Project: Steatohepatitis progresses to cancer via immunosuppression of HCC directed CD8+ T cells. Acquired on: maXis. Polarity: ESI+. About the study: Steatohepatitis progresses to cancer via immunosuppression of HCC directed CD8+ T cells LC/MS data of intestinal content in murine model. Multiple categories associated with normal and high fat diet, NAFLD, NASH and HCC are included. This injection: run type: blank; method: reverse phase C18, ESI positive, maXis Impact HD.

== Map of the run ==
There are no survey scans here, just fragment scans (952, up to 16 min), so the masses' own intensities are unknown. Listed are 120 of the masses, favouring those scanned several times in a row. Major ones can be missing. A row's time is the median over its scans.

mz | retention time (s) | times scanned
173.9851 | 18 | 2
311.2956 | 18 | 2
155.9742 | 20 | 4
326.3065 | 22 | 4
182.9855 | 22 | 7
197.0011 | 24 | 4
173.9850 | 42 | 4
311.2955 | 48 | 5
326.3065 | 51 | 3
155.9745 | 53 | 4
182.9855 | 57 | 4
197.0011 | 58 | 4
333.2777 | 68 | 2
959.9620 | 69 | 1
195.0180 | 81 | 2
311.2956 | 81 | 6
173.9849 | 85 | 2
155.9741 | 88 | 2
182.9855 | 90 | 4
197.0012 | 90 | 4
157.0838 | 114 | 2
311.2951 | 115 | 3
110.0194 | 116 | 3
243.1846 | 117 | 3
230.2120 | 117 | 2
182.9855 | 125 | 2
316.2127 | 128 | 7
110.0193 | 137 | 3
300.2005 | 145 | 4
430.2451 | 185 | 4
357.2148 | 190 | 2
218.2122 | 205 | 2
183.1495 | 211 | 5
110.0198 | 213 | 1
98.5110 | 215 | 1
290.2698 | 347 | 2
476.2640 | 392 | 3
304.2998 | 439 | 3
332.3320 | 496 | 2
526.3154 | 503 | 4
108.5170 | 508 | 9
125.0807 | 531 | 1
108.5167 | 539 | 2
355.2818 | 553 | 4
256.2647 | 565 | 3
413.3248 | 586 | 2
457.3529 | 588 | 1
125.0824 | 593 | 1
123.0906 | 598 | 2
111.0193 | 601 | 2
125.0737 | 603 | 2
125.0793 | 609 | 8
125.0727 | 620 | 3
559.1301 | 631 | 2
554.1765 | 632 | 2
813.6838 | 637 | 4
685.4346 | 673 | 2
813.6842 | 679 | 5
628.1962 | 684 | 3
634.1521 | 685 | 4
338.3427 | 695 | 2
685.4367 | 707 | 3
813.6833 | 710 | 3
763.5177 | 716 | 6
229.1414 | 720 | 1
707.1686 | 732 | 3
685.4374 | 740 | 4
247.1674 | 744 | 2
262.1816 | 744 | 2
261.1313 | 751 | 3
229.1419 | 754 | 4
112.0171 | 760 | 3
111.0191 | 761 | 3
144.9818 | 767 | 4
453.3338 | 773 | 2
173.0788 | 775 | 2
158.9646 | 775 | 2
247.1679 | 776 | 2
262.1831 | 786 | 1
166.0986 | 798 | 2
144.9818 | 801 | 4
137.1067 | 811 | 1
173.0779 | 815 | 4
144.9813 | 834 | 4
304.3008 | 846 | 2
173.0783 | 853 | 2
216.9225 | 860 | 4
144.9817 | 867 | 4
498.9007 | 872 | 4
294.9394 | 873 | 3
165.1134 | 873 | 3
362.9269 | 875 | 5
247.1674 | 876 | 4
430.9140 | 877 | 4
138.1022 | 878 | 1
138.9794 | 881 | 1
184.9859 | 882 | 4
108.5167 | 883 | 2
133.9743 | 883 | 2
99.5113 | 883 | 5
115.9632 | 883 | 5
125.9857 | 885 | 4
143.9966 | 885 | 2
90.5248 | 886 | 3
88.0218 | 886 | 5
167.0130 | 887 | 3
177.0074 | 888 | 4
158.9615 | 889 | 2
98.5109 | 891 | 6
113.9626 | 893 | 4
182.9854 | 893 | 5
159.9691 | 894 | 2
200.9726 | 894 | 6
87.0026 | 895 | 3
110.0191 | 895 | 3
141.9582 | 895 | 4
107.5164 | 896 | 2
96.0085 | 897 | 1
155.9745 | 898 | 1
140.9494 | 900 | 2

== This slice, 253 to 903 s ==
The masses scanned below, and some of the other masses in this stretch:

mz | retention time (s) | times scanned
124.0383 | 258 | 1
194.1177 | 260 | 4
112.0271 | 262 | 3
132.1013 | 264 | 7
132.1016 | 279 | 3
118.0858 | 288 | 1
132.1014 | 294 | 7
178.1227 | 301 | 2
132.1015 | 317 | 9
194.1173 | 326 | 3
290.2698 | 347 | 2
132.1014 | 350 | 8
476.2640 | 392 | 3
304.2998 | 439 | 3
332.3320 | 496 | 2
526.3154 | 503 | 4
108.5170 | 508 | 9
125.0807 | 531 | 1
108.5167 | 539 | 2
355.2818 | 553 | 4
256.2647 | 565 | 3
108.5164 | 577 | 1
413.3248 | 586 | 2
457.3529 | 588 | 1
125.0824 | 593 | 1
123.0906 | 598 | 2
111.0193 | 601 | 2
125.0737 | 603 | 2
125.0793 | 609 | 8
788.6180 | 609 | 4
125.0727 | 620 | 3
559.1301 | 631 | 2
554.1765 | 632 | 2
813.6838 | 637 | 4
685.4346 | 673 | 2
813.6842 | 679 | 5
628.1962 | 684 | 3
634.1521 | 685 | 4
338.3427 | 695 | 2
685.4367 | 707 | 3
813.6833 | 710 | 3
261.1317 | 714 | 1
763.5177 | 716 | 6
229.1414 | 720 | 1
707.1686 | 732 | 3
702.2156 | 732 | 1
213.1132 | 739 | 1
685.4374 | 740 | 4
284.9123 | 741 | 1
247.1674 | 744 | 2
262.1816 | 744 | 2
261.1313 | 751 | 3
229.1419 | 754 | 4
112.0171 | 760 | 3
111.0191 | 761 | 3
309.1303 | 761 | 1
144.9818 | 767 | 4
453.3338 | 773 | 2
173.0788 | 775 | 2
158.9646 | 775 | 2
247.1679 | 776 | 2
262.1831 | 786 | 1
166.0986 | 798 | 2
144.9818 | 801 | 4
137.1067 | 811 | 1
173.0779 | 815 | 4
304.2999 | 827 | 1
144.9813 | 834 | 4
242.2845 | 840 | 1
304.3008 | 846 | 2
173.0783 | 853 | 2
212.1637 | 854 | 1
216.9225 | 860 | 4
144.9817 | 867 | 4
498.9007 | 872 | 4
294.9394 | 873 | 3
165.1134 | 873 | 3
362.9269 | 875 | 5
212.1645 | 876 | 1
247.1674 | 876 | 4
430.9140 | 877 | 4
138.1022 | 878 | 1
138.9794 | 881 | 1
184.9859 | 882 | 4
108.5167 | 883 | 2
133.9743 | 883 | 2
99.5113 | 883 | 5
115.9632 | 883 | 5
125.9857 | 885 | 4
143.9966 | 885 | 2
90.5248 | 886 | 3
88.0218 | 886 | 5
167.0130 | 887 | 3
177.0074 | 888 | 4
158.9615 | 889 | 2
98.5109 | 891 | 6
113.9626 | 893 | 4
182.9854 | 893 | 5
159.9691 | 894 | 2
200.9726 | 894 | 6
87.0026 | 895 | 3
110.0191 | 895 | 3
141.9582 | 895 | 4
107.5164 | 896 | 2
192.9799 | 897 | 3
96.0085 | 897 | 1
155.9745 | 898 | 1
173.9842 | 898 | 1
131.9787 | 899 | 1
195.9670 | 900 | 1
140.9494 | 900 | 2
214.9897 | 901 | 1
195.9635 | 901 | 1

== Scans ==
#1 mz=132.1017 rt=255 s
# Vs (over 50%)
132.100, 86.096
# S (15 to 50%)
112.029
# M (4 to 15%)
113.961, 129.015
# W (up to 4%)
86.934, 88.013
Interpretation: [M+H]+ of C6H13NO2; a weak lead is Leucine, CC(C)CC(N)C(=O)O or something close to it.
Fragment ions:
86.096 C5H12N+ loss of CH2O2
132.100 C6H14NO2+ precursor

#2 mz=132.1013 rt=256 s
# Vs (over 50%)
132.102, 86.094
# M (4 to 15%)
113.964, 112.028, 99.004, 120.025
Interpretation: Best ion formula, uncertain: C6H14NO2+.

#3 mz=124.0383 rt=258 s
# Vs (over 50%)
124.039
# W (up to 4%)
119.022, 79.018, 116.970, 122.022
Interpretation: Best ion formula, uncertain: C6H6NO2+. This scan alone may not settle the call.

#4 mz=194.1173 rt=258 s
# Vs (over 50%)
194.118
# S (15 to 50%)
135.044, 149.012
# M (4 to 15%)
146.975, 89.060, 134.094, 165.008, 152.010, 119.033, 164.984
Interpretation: Best ion formula, uncertain: C11H16NO2+. This scan alone may not settle the call.

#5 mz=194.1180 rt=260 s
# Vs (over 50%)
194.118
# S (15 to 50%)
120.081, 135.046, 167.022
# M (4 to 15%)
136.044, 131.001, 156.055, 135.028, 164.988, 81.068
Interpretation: Best ion formula, uncertain: C11H16NO2+. This scan alone may not settle the call.

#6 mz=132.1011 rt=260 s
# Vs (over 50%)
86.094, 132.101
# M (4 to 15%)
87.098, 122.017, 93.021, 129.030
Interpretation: Composition C6H14NO2+; not identified further. This scan alone may not settle the call.

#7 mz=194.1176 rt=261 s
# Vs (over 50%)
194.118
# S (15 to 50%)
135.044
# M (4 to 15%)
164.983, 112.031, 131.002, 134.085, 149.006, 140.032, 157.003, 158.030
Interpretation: Best ion formula, uncertain: C11H16NO2+. This scan alone may not settle the call.

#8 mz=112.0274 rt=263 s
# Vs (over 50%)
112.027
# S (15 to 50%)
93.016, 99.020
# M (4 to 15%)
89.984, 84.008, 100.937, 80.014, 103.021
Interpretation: Fragments with one fitting formula: 84.008 C3H2NO2+, 80.014 C4H2NO+. No confident formula. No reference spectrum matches.

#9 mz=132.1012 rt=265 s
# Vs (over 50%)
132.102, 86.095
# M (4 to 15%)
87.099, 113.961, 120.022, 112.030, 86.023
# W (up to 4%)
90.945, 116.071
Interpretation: Likely formula C6H13NO2 ([M+H]+, ion C6H14NO2+). This scan alone may not settle the call.
Fragment ions:
86.095 C5H12N+ loss of CH2O2
116.071 C5H10NO2+ loss of CH4
132.102 C6H14NO2+ precursor
Structure candidates for C6H13NO2 [M+H]+, most likely first:
Leucine, CC(C)CC(N)C(=O)O: 0.23
none of these: 0.77

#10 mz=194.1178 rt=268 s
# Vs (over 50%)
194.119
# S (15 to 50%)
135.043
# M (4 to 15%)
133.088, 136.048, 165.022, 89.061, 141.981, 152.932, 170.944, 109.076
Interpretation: Best ion formula, uncertain: C11H16NO2+.

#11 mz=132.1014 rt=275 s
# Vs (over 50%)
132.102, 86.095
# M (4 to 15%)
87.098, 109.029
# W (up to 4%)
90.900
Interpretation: Composition C6H14NO2+; not identified further. This scan alone may not settle the call.

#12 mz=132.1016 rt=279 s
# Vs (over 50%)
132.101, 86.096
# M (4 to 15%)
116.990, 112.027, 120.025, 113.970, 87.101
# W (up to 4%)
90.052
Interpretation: Likely formula C6H13NO2 ([M+H]+, ion C6H14NO2+). This scan alone may not settle the call.
Fragment ions:
86.096 C5H12N+ loss of CH2O2
132.101 C6H14NO2+ precursor
Structure candidates for C6H13NO2 [M+H]+, most likely first:
Isoleucine, CCC(C)C(N)C(=O)O: 0.23
Leucine, CC(C)CC(N)C(=O)O: 0.04
none of these: 0.73

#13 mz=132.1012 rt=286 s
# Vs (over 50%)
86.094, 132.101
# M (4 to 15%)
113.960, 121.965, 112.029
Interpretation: Composition C6H14NO2+; not identified further. This scan alone may not settle the call.

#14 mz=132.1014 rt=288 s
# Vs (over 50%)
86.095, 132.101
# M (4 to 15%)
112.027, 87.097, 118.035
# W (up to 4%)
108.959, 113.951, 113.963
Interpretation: Likely formula C6H13NO2 ([M+H]+, ion C6H14NO2+). This scan alone may not settle the call.
Fragment ions:
86.095 C5H12N+ loss of CH2O2
132.101 C6H14NO2+ precursor
Structure candidates for C6H13NO2 [M+H]+, most likely first:
Leucine, CC(C)CC(N)C(=O)O: 0.41
Isoleucine, CCC(C)C(N)C(=O)O: 0.08
none of these: 0.51

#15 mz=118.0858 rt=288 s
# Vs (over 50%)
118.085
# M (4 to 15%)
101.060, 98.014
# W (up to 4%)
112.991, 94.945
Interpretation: Composition C5H12NO2+; not identified further.

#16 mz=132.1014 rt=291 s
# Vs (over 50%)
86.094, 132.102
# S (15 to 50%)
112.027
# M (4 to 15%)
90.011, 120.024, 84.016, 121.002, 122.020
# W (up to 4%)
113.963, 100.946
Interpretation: Best ion formula, uncertain: C6H14NO2+.

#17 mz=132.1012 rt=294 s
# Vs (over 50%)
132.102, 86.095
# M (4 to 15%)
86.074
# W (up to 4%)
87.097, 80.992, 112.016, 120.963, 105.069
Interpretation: [M+H]+ of C6H13NO2; a weak lead is Leucine, CC(C)CC(N)C(=O)O or something close to it.
Fragment ions:
86.095 C5H12N+ loss of CH2O2
132.102 C6H14NO2+ precursor

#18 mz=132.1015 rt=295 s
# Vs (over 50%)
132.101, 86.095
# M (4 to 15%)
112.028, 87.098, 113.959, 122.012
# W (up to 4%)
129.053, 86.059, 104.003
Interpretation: [M+H]+ of C6H13NO2; a weak lead is Leucine, CC(C)CC(N)C(=O)O or something close to it.
Fragment ions:
86.095 C5H12N+ loss of CH2O2
132.101 C6H14NO2+ precursor

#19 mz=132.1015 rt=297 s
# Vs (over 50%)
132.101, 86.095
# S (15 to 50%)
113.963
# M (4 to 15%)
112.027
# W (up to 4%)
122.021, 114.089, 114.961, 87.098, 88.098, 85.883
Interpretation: Composition C6H14NO2+; not identified further.

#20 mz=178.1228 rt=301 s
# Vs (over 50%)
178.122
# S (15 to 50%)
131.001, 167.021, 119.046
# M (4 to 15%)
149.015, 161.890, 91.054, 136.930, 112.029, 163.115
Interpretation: Composition C11H16NO+; not identified further. This scan alone may not settle the call.

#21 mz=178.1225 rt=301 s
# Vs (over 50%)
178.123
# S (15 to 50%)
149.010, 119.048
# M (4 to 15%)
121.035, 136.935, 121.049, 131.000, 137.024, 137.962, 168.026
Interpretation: Composition C11H16NO+; not identified further. This scan alone may not settle the call.

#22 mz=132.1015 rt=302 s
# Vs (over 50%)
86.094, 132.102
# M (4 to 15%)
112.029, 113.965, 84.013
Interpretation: Best ion formula, uncertain: C6H14NO2+.

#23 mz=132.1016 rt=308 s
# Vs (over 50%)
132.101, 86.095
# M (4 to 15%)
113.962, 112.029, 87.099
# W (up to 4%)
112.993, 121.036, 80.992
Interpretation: Best ion formula, uncertain: C6H14NO2+. This scan alone may not settle the call.

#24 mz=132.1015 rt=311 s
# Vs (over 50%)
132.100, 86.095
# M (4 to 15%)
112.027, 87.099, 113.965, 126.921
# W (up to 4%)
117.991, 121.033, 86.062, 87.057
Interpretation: [M+H]+ of C6H13NO2; a weak lead is Leucine, CC(C)CC(N)C(=O)O or something close to it.
Fragment ions:
86.095 C5H12N+ loss of CH2O2
132.100 C6H14NO2+ precursor

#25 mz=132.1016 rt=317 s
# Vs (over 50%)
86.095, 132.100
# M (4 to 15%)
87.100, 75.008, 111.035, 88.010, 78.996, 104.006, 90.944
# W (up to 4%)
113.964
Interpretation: [M+H]+ of C6H13NO2; a weak lead is Leucine, CC(C)CC(N)C(=O)O or something close to it. This scan alone may not settle the call.
Fragment ions:
86.095 C5H12N+ loss of CH2O2
132.100 C6H14NO2+ precursor

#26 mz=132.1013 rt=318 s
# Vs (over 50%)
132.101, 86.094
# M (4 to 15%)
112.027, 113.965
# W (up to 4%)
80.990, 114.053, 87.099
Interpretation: Composition C6H14NO2+; not identified further. This scan alone may not settle the call.

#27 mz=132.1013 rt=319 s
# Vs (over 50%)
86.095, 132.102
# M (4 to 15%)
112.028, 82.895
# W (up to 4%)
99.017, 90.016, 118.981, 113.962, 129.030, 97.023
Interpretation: [M+H]+ of C6H13NO2; a weak lead is Leucine, CC(C)CC(N)C(=O)O or something close to it.
Fragment ions:
86.095 C5H12N+ loss of CH2O2
132.102 C6H14NO2+ precursor

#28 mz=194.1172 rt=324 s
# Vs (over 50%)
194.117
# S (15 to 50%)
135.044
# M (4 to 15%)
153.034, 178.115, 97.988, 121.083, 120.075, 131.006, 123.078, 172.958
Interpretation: Best ion formula, uncertain: C11H16NO2+. This scan alone may not settle the call.

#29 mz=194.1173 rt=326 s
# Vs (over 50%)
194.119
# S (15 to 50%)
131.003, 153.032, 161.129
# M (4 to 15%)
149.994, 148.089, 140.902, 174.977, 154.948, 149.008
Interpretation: Best ion formula, uncertain: C11H16NO2+. This scan alone may not settle the call.

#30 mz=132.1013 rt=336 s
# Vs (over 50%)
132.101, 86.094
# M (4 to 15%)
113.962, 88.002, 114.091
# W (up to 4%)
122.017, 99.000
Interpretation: Composition C6H14NO2+; not identified further. This scan alone may not settle the call.

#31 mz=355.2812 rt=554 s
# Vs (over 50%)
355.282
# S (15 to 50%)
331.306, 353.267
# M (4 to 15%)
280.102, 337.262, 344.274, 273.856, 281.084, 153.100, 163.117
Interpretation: Best ion formula, uncertain: C21H39O4+. This scan alone may not settle the call.

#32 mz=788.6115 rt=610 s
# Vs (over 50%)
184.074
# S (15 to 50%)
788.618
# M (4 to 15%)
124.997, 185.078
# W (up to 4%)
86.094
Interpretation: Best ion formula, uncertain: C44H87NO8P+. This scan alone may not settle the call.

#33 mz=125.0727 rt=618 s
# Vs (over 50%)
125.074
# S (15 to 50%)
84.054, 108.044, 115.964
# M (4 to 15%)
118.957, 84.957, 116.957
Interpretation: Reads as inorganic or metal-containing ion. This scan alone may not settle the call.

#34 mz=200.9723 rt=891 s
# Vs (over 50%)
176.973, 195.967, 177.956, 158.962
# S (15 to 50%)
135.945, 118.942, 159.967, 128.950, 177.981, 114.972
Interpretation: Reads as inorganic or metal-containing ion.

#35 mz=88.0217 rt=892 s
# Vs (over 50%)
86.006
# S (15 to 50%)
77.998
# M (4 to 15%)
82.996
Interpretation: Composition C3H6NS+; not identified further. This scan alone may not settle the call.

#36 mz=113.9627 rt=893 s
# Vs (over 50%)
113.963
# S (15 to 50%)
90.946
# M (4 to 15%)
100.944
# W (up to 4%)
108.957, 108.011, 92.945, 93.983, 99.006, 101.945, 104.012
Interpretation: Likely iron adduct ion: FeC2H4NO+. This scan alone may not settle the call.

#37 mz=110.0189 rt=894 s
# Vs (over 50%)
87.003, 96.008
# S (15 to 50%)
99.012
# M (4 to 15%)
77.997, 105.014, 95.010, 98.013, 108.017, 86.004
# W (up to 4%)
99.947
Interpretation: Reads as inorganic or metal-containing ion.

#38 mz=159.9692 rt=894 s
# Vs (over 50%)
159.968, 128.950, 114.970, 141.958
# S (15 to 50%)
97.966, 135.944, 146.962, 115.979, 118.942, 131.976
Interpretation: Reads as inorganic or metal-containing ion.

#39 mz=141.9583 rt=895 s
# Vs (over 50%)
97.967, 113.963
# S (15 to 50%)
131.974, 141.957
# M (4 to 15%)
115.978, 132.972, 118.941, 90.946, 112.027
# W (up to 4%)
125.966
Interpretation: Reads as inorganic or metal-containing ion.

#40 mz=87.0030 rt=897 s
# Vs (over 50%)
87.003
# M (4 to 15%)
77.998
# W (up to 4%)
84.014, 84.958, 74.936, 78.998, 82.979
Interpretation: Reads as inorganic or metal-containing ion. This scan alone may not settle the call.

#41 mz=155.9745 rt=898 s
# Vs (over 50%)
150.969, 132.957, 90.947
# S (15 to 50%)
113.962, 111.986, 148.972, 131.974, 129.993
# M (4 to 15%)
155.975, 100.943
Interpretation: Reads as inorganic or metal-containing ion.

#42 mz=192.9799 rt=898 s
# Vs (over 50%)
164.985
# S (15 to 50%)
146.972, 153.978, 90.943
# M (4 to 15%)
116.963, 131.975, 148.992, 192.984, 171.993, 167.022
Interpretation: Best ion formula, uncertain: C5H5O6S+. This scan alone may not settle the call.

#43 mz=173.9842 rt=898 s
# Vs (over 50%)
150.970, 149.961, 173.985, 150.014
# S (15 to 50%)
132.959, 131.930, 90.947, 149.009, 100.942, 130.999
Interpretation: Reads as inorganic or metal-containing ion. This scan alone may not settle the call.

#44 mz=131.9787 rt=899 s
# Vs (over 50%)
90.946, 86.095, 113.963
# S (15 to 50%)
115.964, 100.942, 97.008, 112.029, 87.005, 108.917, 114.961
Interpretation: Reads as inorganic or metal-containing ion.

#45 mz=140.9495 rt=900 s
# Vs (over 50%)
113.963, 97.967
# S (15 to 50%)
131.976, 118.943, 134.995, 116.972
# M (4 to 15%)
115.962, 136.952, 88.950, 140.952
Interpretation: Reads as inorganic or metal-containing ion.

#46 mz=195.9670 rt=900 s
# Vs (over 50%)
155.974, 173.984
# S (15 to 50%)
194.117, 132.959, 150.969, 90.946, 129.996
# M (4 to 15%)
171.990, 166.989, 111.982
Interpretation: Reads as inorganic or metal-containing ion.

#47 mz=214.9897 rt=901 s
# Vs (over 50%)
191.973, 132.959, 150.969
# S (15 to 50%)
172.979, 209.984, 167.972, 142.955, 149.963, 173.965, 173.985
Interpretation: Reads as inorganic or metal-containing ion.

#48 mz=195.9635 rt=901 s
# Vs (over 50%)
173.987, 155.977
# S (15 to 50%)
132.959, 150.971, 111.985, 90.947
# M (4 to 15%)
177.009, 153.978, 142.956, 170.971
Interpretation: Reads as inorganic or metal-containing ion. This scan alone may not settle the call.

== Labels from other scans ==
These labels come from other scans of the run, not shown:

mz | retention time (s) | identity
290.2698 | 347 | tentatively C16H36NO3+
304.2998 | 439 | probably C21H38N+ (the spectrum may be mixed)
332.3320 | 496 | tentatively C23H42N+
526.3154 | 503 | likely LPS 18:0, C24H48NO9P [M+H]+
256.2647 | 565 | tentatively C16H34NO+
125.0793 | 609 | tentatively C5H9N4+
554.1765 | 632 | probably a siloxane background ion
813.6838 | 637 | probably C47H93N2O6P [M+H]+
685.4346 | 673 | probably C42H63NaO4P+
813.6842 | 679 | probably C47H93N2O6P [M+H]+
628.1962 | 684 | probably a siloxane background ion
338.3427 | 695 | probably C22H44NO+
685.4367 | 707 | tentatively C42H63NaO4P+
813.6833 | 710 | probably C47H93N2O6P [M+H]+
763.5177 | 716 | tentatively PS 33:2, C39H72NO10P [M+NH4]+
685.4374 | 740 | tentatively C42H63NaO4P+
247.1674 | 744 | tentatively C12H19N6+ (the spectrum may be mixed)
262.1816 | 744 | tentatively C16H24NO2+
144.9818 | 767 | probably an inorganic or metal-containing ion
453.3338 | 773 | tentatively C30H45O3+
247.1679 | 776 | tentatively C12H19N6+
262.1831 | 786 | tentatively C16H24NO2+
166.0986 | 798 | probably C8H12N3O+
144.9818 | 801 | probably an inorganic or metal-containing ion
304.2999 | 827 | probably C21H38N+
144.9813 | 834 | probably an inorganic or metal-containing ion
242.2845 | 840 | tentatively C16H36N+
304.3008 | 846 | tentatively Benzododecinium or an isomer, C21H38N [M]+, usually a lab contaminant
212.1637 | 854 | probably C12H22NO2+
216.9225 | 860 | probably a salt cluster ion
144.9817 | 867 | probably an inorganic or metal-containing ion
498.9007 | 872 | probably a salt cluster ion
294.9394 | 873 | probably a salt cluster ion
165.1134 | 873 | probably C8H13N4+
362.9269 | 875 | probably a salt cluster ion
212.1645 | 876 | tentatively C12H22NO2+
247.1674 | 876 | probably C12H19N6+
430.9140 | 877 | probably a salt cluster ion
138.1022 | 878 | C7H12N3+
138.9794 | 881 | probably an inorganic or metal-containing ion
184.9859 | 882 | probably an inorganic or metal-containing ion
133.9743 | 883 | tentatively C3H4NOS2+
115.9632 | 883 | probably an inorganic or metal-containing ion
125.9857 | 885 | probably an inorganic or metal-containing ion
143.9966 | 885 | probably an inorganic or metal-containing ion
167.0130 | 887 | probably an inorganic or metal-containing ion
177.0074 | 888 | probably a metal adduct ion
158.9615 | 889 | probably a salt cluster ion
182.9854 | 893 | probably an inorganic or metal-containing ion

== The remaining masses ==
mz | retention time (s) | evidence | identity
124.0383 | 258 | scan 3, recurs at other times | tentatively C6H6NO2+ (perhaps background, or a peak's tail)
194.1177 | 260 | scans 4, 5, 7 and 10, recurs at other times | tentatively C11H16NO2+ (perhaps background, or a peak's tail)
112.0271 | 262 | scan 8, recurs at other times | no label (perhaps background, or a peak's tail)
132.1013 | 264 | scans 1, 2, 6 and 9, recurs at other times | tentatively Leucine or an isomer, C6H13NO2 [M+H]+ (perhaps background, or a peak's tail)
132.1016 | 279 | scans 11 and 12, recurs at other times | probably C6H13NO2 [M+H]+ (perhaps background, or a peak's tail)
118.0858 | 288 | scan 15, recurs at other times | probably C5H12NO2+ (perhaps background, or a peak's tail)
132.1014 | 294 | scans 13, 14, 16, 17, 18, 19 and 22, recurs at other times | tentatively Leucine or an isomer, C6H13NO2 [M+H]+ (perhaps background, or a peak's tail)
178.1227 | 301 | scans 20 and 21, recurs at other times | probably C11H16NO+ (perhaps background, or a peak's tail)
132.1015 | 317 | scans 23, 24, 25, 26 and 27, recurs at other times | tentatively Leucine or an isomer, C6H13NO2 [M+H]+ (perhaps background, or a peak's tail)
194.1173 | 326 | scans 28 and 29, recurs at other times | tentatively C11H16NO2+ (perhaps background, or a peak's tail)
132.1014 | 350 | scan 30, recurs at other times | probably C6H14NO2+ (perhaps background, or a peak's tail)
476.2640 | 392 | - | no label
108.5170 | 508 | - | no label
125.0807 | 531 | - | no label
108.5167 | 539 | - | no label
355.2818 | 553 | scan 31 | tentatively C21H39O4+
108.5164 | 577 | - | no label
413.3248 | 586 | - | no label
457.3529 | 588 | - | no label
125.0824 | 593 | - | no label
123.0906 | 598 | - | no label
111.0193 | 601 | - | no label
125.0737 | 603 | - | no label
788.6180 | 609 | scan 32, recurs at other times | tentatively C44H87NO8P+ (perhaps background, or a peak's tail)
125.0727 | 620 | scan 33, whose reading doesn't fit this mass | no label
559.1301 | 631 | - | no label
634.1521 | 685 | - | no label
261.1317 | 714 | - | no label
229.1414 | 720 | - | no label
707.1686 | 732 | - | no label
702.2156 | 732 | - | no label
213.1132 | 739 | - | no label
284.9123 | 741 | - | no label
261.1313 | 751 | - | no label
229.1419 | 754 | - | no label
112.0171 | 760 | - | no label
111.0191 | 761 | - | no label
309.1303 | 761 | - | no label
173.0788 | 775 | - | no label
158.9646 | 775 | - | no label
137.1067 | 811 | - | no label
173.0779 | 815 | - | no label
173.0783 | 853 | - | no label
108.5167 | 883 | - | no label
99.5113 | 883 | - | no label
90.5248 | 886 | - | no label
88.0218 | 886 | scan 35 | probably C3H6NS+
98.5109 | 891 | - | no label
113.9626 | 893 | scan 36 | probably an iron adduct ion
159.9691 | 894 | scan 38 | probably an inorganic or metal-containing ion
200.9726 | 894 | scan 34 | probably an inorganic or metal-containing ion
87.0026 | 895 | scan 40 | probably an inorganic or metal-containing ion
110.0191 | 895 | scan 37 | probably an inorganic or metal-containing ion
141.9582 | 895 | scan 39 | probably an inorganic or metal-containing ion
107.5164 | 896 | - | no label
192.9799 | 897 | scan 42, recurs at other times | tentatively C5H5O6S+ (perhaps background, or a peak's tail)
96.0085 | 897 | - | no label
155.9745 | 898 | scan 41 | probably an inorganic or metal-containing ion
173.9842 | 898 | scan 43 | probably an inorganic or metal-containing ion
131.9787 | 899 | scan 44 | probably an inorganic or metal-containing ion
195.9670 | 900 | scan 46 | probably an inorganic or metal-containing ion
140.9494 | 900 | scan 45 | probably an inorganic or metal-containing ion
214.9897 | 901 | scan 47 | probably an inorganic or metal-containing ion
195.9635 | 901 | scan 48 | probably an inorganic or metal-containing ion